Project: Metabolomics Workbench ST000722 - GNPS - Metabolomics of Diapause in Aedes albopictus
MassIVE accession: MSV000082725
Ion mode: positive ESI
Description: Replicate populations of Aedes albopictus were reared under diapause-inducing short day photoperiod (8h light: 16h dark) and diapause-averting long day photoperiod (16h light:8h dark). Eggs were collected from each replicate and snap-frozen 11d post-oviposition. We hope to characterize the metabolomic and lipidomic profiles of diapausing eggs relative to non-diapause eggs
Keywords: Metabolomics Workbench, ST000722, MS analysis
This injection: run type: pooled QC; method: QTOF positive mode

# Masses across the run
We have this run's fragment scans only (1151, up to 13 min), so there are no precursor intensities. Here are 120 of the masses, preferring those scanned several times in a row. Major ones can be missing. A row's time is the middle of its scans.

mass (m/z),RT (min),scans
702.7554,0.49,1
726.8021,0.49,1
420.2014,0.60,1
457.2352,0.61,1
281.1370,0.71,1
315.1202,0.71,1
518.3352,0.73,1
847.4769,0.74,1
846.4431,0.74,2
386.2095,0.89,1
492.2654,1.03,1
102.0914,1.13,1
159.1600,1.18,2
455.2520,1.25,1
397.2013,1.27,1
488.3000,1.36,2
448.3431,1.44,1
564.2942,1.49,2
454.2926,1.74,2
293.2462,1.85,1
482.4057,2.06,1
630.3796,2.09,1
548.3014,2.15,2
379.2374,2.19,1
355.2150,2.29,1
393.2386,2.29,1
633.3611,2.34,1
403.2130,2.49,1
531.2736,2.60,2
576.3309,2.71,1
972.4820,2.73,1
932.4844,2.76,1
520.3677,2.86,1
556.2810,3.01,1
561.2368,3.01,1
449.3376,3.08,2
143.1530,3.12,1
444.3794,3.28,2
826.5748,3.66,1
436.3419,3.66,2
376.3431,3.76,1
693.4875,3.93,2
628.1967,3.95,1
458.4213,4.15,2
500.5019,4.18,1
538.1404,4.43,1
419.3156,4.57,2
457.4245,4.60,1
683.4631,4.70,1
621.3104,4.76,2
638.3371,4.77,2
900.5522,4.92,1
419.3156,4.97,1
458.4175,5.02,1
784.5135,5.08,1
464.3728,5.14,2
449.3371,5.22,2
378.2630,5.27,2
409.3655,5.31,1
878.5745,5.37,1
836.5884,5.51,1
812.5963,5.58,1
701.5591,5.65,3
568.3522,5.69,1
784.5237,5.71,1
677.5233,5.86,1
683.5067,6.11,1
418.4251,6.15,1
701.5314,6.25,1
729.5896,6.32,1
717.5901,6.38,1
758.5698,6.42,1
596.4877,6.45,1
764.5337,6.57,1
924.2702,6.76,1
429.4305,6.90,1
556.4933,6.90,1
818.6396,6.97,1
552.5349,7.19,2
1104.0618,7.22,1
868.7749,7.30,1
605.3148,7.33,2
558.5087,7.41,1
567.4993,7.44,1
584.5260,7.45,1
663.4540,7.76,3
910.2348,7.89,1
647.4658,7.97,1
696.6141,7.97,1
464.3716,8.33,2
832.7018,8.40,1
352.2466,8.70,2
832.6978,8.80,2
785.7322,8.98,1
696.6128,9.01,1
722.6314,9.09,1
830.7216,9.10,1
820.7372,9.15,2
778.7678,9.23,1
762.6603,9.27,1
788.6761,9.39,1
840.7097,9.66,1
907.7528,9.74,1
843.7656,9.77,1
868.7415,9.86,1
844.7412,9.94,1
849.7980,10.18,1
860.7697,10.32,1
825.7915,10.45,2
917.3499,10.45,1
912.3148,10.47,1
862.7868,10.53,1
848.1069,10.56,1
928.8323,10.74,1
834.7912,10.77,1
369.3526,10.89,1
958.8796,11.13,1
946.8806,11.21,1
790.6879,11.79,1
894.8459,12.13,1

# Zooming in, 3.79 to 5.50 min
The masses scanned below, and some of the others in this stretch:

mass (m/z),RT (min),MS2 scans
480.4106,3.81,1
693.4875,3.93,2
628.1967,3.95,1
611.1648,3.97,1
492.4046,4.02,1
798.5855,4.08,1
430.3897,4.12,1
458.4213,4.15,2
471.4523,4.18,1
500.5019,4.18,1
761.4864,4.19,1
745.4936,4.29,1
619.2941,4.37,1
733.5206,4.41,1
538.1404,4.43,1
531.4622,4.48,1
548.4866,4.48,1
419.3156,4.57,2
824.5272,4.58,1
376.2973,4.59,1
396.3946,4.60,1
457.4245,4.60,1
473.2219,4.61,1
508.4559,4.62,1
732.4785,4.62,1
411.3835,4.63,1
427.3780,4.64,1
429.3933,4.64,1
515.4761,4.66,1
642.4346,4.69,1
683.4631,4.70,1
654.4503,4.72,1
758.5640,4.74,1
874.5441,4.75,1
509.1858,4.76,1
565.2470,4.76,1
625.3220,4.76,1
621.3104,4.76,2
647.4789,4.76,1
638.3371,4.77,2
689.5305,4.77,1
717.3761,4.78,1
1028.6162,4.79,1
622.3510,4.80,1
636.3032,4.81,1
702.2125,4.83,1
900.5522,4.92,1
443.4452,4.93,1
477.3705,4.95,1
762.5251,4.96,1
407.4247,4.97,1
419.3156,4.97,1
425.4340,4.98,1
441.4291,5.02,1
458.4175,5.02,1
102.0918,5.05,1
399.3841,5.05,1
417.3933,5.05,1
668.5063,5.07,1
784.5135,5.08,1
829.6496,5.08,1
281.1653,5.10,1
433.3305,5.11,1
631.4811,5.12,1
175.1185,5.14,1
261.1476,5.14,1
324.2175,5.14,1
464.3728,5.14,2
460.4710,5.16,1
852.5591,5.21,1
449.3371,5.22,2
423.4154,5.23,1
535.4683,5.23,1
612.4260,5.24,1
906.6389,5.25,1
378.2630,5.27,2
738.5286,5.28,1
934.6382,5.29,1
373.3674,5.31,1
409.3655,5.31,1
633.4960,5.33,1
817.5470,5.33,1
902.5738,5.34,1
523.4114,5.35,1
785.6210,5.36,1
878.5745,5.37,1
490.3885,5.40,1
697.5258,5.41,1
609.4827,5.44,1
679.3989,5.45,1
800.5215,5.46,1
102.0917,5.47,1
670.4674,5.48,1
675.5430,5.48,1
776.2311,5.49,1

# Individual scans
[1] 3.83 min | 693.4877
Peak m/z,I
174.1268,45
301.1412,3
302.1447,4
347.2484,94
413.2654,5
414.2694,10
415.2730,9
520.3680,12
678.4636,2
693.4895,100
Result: Best ion formula, uncertain: C48H61N4+. (p = 0.71).
Peaks:
174.1268 = C12H16N+
347.2484 = C24H31N2+
520.3680 = C36H46N3+
693.4895 = C48H61N4+ precursor

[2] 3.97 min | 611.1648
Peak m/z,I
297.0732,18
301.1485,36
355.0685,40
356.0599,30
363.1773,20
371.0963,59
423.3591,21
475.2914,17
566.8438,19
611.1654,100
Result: Reads as siloxane background ion. A better scan would help confirm this. (p = 0.72)

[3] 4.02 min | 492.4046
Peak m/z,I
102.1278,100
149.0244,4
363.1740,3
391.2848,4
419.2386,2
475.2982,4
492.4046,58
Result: Best ion formula, uncertain: C30H54NO4+. (p = 0.81)

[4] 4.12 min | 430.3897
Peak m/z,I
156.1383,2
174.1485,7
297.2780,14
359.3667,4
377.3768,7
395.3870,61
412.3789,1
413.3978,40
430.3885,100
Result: Composition C25H52NO4+; not identified further. A better scan would help confirm this.

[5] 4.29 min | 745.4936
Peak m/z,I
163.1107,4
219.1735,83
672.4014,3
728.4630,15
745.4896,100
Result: Tentatively CC(C)(C)c1cc(Cn2c(=O)n(Cc3cc(C(C)(C)C)c(O)c(C(C)(C)C)c3)c(=O)n(Cc3cc(C(C)(C)C)c(O)c(C(C)(C)C)c3)c2=O)ccc1O (C44H61N3O6, [M+NH4]+). (p = 0.67). Class: Benzene and substituted derivatives.
Peaks:
163.1107 = C11H15O+
219.1735 = C15H23O+
728.4630 = C44H62N3O6+ (loss of NH3)
745.4896 = C44H65N4O6+ precursor
Candidates for C44H61N3O6 [M+NH4]+, with the chance of each:
CC(C)(C)c1cc(Cn2c(=O)n(Cc3cc(C(C)(C)C)c(O)c(C(C)(C)C)c3)c(=O)n(Cc3cc(C(C)(C)C)c(O)c(C(C)(C)C)c3)c2=O)ccc1O, p=0.67
none of these, p=0.33

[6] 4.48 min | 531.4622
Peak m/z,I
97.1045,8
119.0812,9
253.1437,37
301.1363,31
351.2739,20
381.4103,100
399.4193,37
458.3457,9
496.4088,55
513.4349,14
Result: Formula candidates: C31H63O6+ 0.62. If right, neutral C31H62O6, [M+H]+. Under C31H63O6+: fragments: 399.4193 C26H55O2+, 381.4103 C26H53O+, 351.2739 C18H39O6+. Precursor loses C5H8O4 to 399.4193.

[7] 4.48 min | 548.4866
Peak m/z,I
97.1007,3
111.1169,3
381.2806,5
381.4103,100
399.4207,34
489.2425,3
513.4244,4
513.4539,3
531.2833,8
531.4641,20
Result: Formula candidates: C31H66NO6+ 0.66. If right, neutral C31H62O6, [M+NH4]+. Under C31H66NO6+: assigned ions: 531.4641 C31H63O6+, 399.4207 C26H55O2+, 381.4103 C26H53O+.

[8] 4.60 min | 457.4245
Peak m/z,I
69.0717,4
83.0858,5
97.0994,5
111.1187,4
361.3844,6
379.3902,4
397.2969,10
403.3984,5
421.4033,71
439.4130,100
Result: Formula candidates: C28H57O4+ 0.96. If right, neutral C28H56O4, [M+H]+. Under C28H57O4+: assigned ions: 439.4130 C28H55O3+, 421.4033 C28H53O2+, 361.3844 C26H49+, 83.0858 C6H11+. Precursor loses H2O to 439.4130, 2 H2O to 421.4033.

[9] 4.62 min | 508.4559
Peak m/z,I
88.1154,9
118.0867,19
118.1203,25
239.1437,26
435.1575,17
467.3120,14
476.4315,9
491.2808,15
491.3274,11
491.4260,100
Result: Best ion formula, uncertain: C28H62NO6+. A better scan would help confirm this.

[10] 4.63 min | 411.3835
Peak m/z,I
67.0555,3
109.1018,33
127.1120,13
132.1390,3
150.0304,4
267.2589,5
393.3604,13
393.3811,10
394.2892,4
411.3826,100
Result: Best ion formula, uncertain: C26H51O3+. A better scan would help confirm this. (p = 0.74).
Peaks:
109.1018 = C8H13+
127.1120 = C8H15O+
411.3826 = C26H51O3+ precursor

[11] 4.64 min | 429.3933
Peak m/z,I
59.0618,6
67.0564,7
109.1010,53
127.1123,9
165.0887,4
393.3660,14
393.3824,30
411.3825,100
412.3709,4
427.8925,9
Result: Formula candidates: C26H53O4+ 0.93. If right, neutral C26H52O4, [M+H]+. Under C26H53O4+: fragments: 411.3825 C26H51O3+, 127.1123 C8H15O+, 109.1010 C8H13+. Precursor loses H2O to 411.3825.

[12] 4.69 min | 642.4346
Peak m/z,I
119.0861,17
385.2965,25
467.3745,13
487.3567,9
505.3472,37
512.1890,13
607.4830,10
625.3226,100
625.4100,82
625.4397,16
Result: Precursor loses NH3 to 625.4100. Low-mass fragments fit 119.0861 C9H11+.

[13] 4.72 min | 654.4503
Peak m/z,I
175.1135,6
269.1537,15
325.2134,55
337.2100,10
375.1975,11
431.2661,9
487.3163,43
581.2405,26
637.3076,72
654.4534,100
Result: Best ion formula, uncertain: C43H60NO4+. A better scan would help confirm this.

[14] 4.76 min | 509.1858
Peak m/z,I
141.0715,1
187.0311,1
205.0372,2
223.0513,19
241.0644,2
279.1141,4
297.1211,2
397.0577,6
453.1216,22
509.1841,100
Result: Reads as metal adduct ion. (p = 0.66)

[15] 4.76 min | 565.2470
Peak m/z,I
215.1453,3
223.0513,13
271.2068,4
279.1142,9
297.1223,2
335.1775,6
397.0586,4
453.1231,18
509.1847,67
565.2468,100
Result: Best ion formula, uncertain: C29H43O7P2+. (p = 0.58).
Peaks:
223.0513 = C11H12O3P+
271.2068 = C19H27O+
279.1142 = C15H20O3P+
397.0586 = C17H19O7P2+
453.1231 = C21H27O7P2+
509.1847 = C25H35O7P2+ (loss of C4H8)
565.2468 = C29H43O7P2+ precursor

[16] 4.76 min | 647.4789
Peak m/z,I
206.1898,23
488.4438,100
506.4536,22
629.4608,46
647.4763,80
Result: Tentatively the lipid PE-Cer 32:2;O3 (C34H67N2O7P, [M+H]+). (p = 0.69).
Peaks:
206.1898 = C14H24N+
488.4438 = C32H58NO2+
506.4536 = C32H60NO3+
629.4608 = C34H66N2O6P+ (loss of H2O)
647.4763 = C34H68N2O7P+ precursor

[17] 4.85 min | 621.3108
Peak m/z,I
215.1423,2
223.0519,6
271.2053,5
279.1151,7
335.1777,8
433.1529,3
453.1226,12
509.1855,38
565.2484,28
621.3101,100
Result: C33H51O7P2+; most likely C33H50O7P2 as [M+H]+. No structure assigned. (p = 0.94). Class: Benzene and substituted derivatives.
Peaks:
215.1423 = C15H19O+
223.0519 = C11H12O3P+
271.2053 = C19H27O+
433.1529 = C19H31O7P2+
453.1226 = C21H27O7P2+
509.1855 = C25H35O7P2+
565.2484 = C29H43O7P2+ (loss of C4H8)
621.3101 = C33H51O7P2+ precursor

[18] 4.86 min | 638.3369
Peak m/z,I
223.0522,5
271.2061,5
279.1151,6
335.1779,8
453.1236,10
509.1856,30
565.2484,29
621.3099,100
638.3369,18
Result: Appears at about the same time as scan 17, and together they fit one molecule, C33H50O7P2, as [M+H]+ there and [M+NH4]+ here. So this ion is probably C33H54NO7P2+.
Peaks:
223.0522 = C11H12O3P+
271.2061 = C19H27O+
453.1236 = C21H27O7P2+
509.1856 = C25H35O7P2+
565.2484 = C29H43O7P2+ (loss of C4H11N)
621.3099 = C33H51O7P2+ (loss of NH3)
638.3369 = C33H54NO7P2+ precursor
Candidates for C33H50O7P2 [M+NH4]+, with the chance of each:
CC(C)(C)c1ccc(OP2OCC3(CO2)COP(=O)(Oc2ccc(C(C)(C)C)cc2C(C)(C)C)OC3)c(C(C)(C)C)c1, p=0.39
none of these, p=0.61

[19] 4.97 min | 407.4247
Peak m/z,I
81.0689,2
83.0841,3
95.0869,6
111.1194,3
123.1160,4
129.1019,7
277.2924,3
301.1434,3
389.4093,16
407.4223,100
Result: Low-mass fragments fit 123.1160 C9H15+.

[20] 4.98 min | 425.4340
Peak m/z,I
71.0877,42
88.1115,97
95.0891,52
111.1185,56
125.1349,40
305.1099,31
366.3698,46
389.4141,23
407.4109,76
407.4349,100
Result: Best ion formula, uncertain: C28H57O2+. A better scan would help confirm this.

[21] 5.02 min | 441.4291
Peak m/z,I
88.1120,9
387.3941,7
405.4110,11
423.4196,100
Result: C28H57O3+; most likely C28H56O3 as [M+H]+. No structure assigned. (p = 0.88).
Peaks:
405.4110 = C28H53O+ (loss of 2 H2O)
423.4196 = C28H55O2+ (loss of H2O)

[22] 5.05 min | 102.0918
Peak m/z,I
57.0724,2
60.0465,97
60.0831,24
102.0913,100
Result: Best ion formula, uncertain: C5H12NO+.

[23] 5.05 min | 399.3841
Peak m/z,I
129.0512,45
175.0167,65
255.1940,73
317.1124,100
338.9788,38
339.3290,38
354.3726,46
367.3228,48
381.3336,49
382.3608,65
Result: Best ion formula, uncertain: C25H51O3+. A better scan would help confirm this.

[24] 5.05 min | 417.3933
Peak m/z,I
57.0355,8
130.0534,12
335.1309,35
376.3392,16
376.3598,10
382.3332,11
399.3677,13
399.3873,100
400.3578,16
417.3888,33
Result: Best ion formula, uncertain: C25H53O4+. A better scan would help confirm this.

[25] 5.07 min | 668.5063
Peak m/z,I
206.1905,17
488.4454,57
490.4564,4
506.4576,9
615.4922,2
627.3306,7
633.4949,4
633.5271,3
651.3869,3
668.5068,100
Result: Tentatively the lipid HexCer 32:3;O2 (C38H69NO8, [M+H]+). A better scan would help confirm this. (p = 0.67).
Peaks:
206.1905 = C14H24N+
488.4454 = C32H58NO2+
506.4576 = C32H60NO3+
668.5068 = C38H70NO8+ precursor

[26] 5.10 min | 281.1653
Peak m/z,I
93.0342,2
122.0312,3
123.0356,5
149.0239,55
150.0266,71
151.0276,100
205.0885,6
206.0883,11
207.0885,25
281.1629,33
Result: Best ion formula, uncertain: C16H23O4+. The selected precursor is its M+2 isotope peak.

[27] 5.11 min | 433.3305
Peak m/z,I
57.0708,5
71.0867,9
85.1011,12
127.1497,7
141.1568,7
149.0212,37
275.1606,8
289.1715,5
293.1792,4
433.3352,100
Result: Low-mass fragments fit 85.1011 C6H13+, 57.0708 C4H9+.

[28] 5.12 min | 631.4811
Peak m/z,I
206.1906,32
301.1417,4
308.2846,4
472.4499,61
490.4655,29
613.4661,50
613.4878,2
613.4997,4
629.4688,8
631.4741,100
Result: Formula candidates: C34H68N2O6P+ 0.35.

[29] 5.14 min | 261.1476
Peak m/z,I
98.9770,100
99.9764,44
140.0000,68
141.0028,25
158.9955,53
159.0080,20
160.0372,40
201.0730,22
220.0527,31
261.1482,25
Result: Best ion formula, uncertain: C16H21O3+. Possibly formed in the source.

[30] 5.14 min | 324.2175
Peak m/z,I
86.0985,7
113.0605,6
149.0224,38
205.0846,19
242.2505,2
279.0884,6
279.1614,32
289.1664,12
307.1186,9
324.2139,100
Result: Best ion formula, uncertain: C18H30NO4+. The call may need more than this one scan.

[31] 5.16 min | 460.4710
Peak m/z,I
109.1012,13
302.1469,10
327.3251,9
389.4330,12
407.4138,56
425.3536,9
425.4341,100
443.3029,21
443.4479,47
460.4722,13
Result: Best ion formula, uncertain: C28H62NO3+. A better scan would help confirm this. (p = 0.73).
Peaks:
109.1012 = C8H13+
425.4341 = C28H57O2+ (loss of H2O + NH3)
443.4479 = C28H59O3+ (loss of NH3)
460.4722 = C28H62NO3+ precursor
Candidates for C28H58O3 [M+NH4]+, with the chance of each:
OCCCCCCCCCCCCCCCCCCCCCCCCCCC(O)CO (in silico), p=0.06
octacosane-1,3,27-triol, CC(O)CCCCCCCCCCCCCCCCCCCCCCCC(O)CCO, p=0.06
none of these, p=0.88

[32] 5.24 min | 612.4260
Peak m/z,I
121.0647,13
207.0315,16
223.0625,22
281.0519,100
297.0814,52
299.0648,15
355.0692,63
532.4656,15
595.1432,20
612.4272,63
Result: Precursor loses SO3 to 532.4656.

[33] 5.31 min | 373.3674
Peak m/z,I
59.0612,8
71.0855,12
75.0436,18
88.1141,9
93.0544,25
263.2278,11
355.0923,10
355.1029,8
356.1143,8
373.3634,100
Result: Low-mass fragments fit 93.0544 C3H9O3+, 75.0436 C3H7O2+, 71.0855 C5H11+, 59.0612 C2H7N2+.

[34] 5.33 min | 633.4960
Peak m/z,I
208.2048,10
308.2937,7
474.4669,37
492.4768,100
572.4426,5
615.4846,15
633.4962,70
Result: Likely the lipid PE-Cer 32:1;O2 (C34H69N2O6P, [M+H]+). (p = 0.74).
Peaks:
208.2048 = C14H26N+
308.2937 = C20H38NO+
474.4669 = C32H60NO+
492.4768 = C32H62NO2+
572.4426 = C32H63NO5P+ (loss of C2H7NO)
615.4846 = C34H68N2O5P+ (loss of H2O)
633.4962 = C34H70N2O6P+ precursor

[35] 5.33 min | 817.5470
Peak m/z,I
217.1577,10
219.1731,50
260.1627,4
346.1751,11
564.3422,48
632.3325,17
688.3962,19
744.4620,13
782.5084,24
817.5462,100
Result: C48H73N4O7+; most likely C48H69N3O7 as [M+NH4]+. No structure assigned. (p = 0.74). Class: Benzene and substituted derivatives.
Peaks:
217.1577 = C15H21O+
219.1731 = C15H23O+
346.1751 = C18H24N3O4+
564.3422 = C33H46N3O5+
632.3325 = C36H46N3O7+
688.3962 = C40H54N3O7+
744.4620 = C44H62N3O7+ (loss of C4H11N)
782.5084 = C48H68N3O6+ (loss of H2O + NH3)
817.5462 = C48H73N4O7+ precursor
Candidates for C48H69N3O7 [M+NH4]+, with the chance of each:
CC(C)(C)c1cc(Cn2c(=O)n(Cc3cc(C(C)(C)C)c(O)c(C(C)(C)C)c3)c(=O)n(C(O)c3cc(C(C)(C)C)c(O)c(C(C)(C)C)c3)c2=O)cc(C(C)(C)C)c1O (in silico), p=0.12
CC(C)(C)c1cc(Cn2c(=O)n(Cc3cc(C(C)(C)C)c(O)c(C(C)(C)C)c3)c(=O)n(Cc3cc(C(C)(C)C)c(O)c(C(C)(C)CO)c3)c2=O)cc(C(C)(C)C)c1O (in silico), p=0.04
none of these, p=0.84

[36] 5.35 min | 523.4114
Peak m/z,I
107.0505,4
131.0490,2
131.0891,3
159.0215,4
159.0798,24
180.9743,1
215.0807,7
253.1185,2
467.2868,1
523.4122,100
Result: Best ion formula, uncertain: C30H60KO4+. This ion alone may not settle the call.

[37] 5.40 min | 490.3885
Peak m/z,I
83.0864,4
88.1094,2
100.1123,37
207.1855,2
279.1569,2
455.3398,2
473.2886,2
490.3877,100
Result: C30H52NO4+; most likely C30H51NO4 as [M+H]+. No structure assigned. (p = 0.86).
Peaks:
83.0864 = C6H11+
100.1123 = C6H14N+
279.1569 = C16H23O4+
490.3877 = C30H52NO4+ precursor

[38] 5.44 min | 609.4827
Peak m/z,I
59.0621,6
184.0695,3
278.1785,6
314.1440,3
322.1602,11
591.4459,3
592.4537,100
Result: Best ion formula, uncertain: C35H65N2O6+. This ion alone may not settle the call. (p = 0.59).
Peaks:
592.4537 = C35H62NO6+ (loss of NH3)

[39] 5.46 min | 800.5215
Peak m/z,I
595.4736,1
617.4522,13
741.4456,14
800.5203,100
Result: Tentatively the lipid PC 36:6 (C44H76NO8P, [M+Na]+). (p = 0.60).
Peaks:
595.4736 = C39H63O4+
741.4456 = C41H67NaO8P+ (loss of C3H9N)
800.5203 = C44H76NNaO8P+ precursor

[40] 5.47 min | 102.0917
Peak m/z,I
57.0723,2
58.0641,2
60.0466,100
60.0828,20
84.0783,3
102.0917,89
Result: Best ion formula, uncertain: C5H12NO+.

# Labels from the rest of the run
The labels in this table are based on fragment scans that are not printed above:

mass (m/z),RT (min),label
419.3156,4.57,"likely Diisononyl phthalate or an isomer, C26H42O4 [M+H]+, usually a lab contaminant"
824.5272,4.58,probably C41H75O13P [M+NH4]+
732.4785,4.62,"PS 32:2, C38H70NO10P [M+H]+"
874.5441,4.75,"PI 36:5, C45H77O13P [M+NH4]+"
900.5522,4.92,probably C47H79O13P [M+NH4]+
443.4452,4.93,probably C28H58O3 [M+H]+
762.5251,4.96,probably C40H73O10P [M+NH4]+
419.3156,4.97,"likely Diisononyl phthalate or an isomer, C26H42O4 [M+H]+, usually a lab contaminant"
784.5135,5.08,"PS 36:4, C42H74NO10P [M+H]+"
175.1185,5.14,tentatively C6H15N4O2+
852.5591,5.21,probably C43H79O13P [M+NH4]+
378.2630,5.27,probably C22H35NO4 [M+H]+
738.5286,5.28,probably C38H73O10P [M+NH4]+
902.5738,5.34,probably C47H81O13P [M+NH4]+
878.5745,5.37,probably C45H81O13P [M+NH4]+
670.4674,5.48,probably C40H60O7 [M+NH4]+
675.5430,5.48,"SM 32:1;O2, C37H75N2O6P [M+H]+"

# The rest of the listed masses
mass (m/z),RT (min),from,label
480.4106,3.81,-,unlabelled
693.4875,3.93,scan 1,tentatively C48H61N4+
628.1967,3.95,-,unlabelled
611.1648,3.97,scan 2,probably a siloxane background ion
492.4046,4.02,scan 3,tentatively C30H54NO4+
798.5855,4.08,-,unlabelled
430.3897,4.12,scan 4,probably C25H52NO4+
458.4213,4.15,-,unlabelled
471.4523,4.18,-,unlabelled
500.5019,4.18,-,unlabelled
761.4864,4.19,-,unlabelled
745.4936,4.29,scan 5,"tentatively CC(C)(C)c1cc(Cn2c(=O)n(Cc3cc(C(C)(C)C)c(O)c(C(C)(C)C)c3)c(=O)n(Cc3cc(C(C)(C)C)c(O)c(C(C)(C)C)c3)c2=O)ccc1O, C44H61N3O6 [M+NH4]+, usually a lab contaminant"
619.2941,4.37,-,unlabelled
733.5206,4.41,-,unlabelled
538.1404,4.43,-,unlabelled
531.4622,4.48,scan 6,unlabelled
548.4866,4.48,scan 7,unlabelled
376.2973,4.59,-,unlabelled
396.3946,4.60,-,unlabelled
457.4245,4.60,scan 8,unlabelled
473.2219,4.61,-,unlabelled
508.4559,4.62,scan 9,tentatively C28H62NO6+
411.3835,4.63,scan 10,tentatively C26H51O3+
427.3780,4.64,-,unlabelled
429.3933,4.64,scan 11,unlabelled
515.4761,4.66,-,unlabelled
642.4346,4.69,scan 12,unlabelled
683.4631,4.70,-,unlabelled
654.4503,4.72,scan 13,tentatively C43H60NO4+
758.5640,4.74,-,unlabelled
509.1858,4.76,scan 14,probably a metal adduct ion
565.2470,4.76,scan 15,tentatively C29H43O7P2+
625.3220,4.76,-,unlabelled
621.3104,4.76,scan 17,probably C33H50O7P2 [M+H]+
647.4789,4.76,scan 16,"tentatively PE-Cer 32:2;O3, C34H67N2O7P [M+H]+"
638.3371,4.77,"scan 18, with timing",probably [M+NH4]+ of the molecule that gives 621.3104 (C33H50O7P2)
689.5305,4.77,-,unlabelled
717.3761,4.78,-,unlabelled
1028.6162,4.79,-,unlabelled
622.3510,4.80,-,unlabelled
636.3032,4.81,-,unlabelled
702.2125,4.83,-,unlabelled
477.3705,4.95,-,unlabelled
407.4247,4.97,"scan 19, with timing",probably [M+H-2H2O]+ of the molecule that gives 443.4452 (C28H58O3)
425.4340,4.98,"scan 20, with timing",probably [M+H-H2O]+ of the molecule that gives 443.4452 (C28H58O3)
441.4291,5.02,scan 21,probably C28H56O3 [M+H]+
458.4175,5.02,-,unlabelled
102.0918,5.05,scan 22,tentatively C5H12NO+
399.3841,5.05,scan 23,tentatively C25H51O3+
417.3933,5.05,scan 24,tentatively C25H53O4+
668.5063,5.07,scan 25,"tentatively HexCer 32:3;O2, C38H69NO8 [M+H]+"
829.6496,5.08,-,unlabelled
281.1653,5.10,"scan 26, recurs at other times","perhaps an isotope peak of C16H23O4+ (perhaps background, or a peak's tail)"
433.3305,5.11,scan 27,unlabelled
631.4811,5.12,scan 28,unlabelled
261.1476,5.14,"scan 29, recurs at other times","tentatively C16H21O3+ (perhaps background, or a peak's tail)"
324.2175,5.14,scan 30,tentatively C18H30NO4+
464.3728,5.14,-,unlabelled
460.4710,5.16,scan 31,tentatively C28H62NO3+
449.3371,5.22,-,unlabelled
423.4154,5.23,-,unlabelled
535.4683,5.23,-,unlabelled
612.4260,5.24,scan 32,unlabelled
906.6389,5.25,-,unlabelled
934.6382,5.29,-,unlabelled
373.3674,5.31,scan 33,unlabelled
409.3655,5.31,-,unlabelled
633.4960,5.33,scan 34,"likely PE-Cer 32:1;O2, C34H69N2O6P [M+H]+"
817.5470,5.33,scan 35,probably C48H69N3O7 [M+NH4]+
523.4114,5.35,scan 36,tentatively C30H60KO4+
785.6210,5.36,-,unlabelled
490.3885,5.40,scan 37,probably C30H51NO4 [M+H]+
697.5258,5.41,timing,probably [M+Na]+ of the molecule that gives 675.5430 (SM 32:1;O2)
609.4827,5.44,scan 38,tentatively C35H65N2O6+
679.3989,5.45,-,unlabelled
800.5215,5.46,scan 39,"tentatively PC 36:6, C44H76NO8P [M+Na]+"
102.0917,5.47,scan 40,tentatively C5H12NO+
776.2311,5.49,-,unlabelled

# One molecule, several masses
- At 4.76 min, 2 masses probably come from one molecule, C33H50O7P2: 621.3104 [M+H]+ and 638.3371 [M+NH4]+.
- At 4.93 min, 3 masses probably come from one molecule, C28H58O3: 443.4452 [M+H]+, 425.4340 [M+H-H2O]+ and 407.4247 [M+H-2H2O]+.
- At 5.48 min, 2 masses probably come from one molecule, SM 32:1;O2 (C37H75N2O6P): 675.5430 [M+H]+ and 697.5258 [M+Na]+.